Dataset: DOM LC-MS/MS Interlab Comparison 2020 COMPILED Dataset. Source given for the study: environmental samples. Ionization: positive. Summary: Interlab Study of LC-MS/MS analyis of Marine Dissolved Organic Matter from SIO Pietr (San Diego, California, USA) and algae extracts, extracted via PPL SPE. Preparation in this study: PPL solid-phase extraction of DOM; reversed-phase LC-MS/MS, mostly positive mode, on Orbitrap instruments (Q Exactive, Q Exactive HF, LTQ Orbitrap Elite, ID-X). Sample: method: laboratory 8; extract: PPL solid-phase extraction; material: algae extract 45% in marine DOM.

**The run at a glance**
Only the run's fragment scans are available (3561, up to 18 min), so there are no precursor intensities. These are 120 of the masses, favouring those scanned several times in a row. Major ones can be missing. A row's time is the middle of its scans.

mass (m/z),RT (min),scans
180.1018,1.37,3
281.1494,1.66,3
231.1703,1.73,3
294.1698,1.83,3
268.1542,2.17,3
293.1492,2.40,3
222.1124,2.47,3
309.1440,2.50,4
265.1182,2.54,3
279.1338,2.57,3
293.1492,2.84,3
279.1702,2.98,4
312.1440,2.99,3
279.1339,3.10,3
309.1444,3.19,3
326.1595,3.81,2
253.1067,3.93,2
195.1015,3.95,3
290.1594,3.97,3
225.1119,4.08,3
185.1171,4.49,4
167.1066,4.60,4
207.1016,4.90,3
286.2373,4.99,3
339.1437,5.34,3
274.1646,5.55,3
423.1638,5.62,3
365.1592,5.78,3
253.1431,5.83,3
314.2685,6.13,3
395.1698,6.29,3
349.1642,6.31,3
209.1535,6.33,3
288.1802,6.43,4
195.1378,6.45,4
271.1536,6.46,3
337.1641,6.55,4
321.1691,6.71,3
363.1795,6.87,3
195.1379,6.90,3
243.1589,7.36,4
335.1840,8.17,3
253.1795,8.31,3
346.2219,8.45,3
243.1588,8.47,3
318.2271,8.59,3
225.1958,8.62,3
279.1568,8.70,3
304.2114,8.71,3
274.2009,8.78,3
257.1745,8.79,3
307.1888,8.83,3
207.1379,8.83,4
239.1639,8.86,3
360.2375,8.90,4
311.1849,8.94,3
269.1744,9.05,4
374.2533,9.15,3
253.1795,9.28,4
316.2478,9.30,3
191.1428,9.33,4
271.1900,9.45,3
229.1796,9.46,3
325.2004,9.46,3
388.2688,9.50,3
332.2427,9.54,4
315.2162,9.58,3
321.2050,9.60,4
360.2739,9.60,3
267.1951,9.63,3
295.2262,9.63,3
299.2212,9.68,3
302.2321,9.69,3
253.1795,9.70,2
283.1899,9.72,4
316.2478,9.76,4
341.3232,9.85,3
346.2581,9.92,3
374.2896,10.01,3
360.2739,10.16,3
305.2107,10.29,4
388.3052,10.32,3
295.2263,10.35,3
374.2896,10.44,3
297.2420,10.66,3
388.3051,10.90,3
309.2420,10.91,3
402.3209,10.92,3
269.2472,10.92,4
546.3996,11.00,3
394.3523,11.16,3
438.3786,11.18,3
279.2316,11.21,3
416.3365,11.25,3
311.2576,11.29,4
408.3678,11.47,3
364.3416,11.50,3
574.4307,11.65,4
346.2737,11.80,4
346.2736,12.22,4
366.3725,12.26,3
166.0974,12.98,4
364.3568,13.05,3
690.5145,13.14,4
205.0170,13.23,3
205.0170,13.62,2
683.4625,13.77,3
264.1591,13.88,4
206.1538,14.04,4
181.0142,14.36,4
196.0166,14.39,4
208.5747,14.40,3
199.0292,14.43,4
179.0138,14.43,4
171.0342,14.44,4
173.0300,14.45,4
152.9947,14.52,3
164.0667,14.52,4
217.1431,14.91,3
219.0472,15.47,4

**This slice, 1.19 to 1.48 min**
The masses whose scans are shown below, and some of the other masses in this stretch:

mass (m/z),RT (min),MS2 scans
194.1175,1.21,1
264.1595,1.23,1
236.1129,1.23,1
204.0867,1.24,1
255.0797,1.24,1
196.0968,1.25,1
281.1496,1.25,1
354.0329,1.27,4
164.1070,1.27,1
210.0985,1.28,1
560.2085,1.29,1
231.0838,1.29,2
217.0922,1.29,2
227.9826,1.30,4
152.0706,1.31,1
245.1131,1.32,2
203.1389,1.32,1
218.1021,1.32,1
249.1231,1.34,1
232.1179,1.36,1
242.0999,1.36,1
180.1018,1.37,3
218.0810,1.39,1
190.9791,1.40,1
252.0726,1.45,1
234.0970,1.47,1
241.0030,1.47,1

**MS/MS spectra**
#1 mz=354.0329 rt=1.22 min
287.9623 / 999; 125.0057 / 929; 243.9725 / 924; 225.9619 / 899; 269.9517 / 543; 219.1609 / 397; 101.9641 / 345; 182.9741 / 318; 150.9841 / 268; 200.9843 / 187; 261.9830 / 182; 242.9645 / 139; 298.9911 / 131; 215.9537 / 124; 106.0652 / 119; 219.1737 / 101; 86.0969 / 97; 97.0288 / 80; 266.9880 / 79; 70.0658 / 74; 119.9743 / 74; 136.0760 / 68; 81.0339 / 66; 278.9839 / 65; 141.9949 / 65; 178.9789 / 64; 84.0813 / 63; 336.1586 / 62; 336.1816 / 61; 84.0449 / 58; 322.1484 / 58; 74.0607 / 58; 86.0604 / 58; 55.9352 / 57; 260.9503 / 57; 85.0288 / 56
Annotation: Likely inorganic or metal-containing ion. Confidence 0.80.

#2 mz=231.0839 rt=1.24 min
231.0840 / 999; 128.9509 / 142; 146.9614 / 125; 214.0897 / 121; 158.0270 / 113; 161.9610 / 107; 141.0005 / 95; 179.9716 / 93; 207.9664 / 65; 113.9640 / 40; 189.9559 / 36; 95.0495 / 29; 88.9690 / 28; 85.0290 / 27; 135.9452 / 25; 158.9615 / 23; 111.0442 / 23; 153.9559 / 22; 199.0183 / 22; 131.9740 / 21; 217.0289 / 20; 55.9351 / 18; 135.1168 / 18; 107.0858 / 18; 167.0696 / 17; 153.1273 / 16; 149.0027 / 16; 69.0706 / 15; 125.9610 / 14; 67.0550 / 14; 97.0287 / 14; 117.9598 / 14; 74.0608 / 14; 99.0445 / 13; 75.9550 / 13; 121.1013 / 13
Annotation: Ion formula probably C8H16NaO6+. This scan alone may not settle the call.

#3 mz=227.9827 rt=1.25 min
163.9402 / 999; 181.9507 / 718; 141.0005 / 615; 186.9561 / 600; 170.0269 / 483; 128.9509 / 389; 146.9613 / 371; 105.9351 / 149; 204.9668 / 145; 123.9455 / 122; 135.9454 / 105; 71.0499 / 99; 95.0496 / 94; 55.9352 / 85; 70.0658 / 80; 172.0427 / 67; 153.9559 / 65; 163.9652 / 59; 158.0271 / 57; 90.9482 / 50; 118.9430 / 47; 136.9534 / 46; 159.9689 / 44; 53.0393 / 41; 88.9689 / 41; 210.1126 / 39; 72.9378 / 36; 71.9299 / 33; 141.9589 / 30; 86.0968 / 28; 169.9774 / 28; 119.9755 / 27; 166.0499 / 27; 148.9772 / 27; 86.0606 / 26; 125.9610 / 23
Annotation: Likely inorganic or metal-containing ion. Confidence 0.80.

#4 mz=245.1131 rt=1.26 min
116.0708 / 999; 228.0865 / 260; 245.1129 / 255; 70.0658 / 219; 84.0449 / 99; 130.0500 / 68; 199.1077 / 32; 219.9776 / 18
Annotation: [M+H]+ of C10H16N2O5; best candidate, uncertain: gamma-Glutamylproline, NC(CCC(=O)N1CCCC1C(=O)O)C(=O)O. Confidence 0.62.
Candidates for C10H16N2O5 [M+H]+, with the chance of each: gamma-Glutamylproline, NC(CCC(=O)N1CCCC1C(=O)O)C(=O)O: 0.62; Glu-Pro, NC(CCC(=O)O)C(=O)N1CCCC1C(=O)O: 0.04; not listed: 0.34
Peak assignments: 245.1129: C10H17N2O5+ precursor; 228.0865: C10H14NO5+ (NH3 lost); 130.0500: C5H8NO3+; 116.0708: C5H10NO2+; 84.0449: C4H6NO+; 70.0658: C4H8N+

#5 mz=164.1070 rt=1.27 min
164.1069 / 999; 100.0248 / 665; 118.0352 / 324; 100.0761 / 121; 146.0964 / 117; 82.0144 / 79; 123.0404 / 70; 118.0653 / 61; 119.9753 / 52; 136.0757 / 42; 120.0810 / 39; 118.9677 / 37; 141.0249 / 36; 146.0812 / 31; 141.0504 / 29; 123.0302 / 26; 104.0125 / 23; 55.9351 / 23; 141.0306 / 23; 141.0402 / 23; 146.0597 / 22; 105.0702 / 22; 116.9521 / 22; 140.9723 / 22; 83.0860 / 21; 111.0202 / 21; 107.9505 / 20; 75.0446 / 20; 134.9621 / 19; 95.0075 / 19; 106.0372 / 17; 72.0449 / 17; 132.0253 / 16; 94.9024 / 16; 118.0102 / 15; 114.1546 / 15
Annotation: Ion formula probably C10H14NO+.

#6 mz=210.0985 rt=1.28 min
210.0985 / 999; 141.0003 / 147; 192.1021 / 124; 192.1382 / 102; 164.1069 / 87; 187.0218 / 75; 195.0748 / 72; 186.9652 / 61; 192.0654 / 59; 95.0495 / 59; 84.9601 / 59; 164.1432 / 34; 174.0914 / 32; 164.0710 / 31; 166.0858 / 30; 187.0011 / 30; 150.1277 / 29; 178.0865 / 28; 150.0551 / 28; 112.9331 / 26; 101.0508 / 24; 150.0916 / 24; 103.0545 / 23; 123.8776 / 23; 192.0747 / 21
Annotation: Ion formula probably C8H12N5O2+. This scan alone may not settle the call.

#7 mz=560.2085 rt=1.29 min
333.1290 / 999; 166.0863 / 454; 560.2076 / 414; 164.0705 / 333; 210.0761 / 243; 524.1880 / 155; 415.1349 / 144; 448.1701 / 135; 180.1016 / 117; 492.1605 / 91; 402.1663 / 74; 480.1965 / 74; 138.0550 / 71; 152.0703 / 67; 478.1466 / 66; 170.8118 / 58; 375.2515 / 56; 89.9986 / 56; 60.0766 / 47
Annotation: Mass differences fit 2 H2O to 524.1880. Small ions: 138.0550 C7H8NO2+. No formula scored well. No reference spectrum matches.

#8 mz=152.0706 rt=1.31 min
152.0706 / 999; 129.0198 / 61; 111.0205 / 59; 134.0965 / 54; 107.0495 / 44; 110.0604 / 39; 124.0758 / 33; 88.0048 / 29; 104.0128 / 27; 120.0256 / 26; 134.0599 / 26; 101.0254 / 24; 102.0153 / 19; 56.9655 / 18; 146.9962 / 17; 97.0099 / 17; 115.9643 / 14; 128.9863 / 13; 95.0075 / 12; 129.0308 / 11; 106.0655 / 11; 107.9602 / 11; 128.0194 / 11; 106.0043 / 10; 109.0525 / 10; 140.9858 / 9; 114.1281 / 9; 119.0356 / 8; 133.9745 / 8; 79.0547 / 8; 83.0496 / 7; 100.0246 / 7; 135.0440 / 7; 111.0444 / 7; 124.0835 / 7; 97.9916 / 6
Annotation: Ion C8H10NO2+, likely [M+H]+ of C8H9NO2; structure open.

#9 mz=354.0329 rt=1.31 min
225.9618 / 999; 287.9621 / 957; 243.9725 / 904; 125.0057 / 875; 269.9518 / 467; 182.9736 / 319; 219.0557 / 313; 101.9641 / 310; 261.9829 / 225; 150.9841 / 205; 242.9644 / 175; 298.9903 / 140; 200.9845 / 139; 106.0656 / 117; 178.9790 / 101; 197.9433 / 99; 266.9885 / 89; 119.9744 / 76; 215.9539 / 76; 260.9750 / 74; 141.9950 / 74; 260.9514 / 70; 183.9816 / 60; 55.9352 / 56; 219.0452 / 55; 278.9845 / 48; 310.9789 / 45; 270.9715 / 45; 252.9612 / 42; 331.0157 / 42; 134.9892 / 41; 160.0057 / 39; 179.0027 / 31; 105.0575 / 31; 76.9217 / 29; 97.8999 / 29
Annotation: Likely inorganic or metal-containing ion. Confidence 0.80.

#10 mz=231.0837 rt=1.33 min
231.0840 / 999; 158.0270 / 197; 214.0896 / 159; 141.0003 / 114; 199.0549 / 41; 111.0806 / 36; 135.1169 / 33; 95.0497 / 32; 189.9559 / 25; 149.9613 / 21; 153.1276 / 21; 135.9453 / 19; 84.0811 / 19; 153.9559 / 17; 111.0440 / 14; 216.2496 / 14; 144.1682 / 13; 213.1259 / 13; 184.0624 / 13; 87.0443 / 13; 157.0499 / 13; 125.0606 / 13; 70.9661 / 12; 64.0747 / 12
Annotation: Ion formula probably C8H16NaO6+. This scan alone may not settle the call.

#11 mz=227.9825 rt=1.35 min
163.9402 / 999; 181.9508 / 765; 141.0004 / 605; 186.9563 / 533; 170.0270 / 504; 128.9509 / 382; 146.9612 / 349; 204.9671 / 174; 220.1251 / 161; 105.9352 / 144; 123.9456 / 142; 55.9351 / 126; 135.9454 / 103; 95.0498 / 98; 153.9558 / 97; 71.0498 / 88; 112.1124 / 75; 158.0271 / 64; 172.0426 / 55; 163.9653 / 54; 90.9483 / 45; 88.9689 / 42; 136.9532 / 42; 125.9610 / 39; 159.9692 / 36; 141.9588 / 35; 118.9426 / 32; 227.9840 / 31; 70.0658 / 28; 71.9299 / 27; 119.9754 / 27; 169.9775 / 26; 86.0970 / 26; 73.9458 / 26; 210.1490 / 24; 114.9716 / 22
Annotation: Likely inorganic or metal-containing ion. Confidence 0.80.

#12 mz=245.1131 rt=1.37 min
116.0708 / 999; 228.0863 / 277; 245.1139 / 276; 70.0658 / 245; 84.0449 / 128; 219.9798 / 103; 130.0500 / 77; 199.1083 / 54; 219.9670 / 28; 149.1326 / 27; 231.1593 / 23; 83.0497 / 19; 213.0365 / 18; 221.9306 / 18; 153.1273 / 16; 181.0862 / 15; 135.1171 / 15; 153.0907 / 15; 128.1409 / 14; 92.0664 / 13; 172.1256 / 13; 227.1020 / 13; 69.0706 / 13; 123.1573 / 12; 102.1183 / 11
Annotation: [M+H]+ of C10H16N2O5; best candidate, uncertain: gamma-Glutamylproline, NC(CCC(=O)N1CCCC1C(=O)O)C(=O)O. Confidence 0.61. Likely class: Carboxylic acids and derivatives.
Candidates for C10H16N2O5 [M+H]+, with the chance of each: gamma-Glutamylproline, NC(CCC(=O)N1CCCC1C(=O)O)C(=O)O: 0.61; Glu-Pro, NC(CCC(=O)O)C(=O)N1CCCC1C(=O)O: 0.04; not listed: 0.35
Peak assignments: 245.1139: C10H17N2O5+ precursor; 228.0863: C10H14NO5+ (NH3 lost); 199.1083: C9H15N2O3+ (CH2O2 lost); 130.0500: C5H8NO3+; 116.0708: C5H10NO2+; 84.0449: C4H6NO+; 70.0658: C4H8N+

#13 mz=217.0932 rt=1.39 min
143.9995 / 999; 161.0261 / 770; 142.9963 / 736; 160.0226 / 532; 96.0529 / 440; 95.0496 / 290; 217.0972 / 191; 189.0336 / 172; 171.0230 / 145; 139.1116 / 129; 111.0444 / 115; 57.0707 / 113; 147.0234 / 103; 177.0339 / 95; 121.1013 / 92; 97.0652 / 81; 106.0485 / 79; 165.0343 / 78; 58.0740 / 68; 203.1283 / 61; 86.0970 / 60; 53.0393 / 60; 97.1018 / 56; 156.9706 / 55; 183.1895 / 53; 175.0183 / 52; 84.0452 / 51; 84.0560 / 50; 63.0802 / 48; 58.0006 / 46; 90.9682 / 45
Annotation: Small ions: 121.1013 C9H13+, 111.0444 C6H7O2+, 97.0652 C6H9O+, 95.0496 C6H7O+. No formula scored well. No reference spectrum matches.

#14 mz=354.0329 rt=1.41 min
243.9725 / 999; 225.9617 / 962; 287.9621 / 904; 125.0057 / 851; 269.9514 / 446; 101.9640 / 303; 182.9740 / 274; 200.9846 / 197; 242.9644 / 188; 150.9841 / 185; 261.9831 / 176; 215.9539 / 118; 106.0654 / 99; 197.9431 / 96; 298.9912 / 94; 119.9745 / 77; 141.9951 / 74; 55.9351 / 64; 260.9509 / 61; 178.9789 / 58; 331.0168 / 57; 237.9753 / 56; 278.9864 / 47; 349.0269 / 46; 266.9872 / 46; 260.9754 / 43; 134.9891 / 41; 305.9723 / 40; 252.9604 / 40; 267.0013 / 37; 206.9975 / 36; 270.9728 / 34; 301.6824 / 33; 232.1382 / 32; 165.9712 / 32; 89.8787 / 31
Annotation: Likely inorganic or metal-containing ion. Confidence 0.80.

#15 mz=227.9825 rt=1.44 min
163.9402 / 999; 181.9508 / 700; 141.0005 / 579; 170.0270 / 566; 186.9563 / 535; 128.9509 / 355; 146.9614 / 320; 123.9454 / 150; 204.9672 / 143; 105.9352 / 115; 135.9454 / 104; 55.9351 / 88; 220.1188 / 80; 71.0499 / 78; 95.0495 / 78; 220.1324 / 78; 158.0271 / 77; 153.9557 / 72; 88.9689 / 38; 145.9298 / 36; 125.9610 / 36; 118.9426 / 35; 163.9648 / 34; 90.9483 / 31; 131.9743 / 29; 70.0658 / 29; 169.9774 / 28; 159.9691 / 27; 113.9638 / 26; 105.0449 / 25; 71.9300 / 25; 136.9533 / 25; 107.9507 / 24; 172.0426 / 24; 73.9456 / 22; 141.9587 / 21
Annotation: Likely inorganic or metal-containing ion. Confidence 0.80.

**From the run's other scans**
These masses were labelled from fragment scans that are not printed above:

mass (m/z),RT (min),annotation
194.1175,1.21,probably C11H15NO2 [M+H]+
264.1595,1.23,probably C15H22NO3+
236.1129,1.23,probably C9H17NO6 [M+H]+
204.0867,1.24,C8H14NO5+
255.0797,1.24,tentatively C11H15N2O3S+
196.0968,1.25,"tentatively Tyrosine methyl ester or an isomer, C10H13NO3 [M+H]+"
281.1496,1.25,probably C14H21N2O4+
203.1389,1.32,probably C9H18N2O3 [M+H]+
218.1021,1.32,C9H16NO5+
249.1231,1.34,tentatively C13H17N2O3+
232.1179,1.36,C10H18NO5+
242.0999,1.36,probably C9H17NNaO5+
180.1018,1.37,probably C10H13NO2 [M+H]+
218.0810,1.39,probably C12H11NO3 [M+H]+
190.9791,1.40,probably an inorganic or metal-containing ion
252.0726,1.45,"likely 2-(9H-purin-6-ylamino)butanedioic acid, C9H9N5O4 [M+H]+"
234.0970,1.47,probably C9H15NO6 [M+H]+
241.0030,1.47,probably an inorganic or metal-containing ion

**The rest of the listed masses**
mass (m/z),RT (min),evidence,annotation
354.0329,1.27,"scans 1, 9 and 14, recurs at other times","probably an inorganic or metal-containing ion (perhaps background, or a peak's tail)"
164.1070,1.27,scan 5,tentatively C10H14NO+
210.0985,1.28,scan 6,tentatively C8H12N5O2+
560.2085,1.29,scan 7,not assigned
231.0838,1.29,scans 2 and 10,tentatively C8H16NaO6+
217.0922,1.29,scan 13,not assigned
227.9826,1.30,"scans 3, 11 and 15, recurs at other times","probably an inorganic or metal-containing ion (perhaps background, or a peak's tail)"
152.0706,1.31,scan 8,probably C8H9NO2 [M+H]+
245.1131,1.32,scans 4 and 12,"tentatively gamma-Glutamylproline, C10H16N2O5 [M+H]+"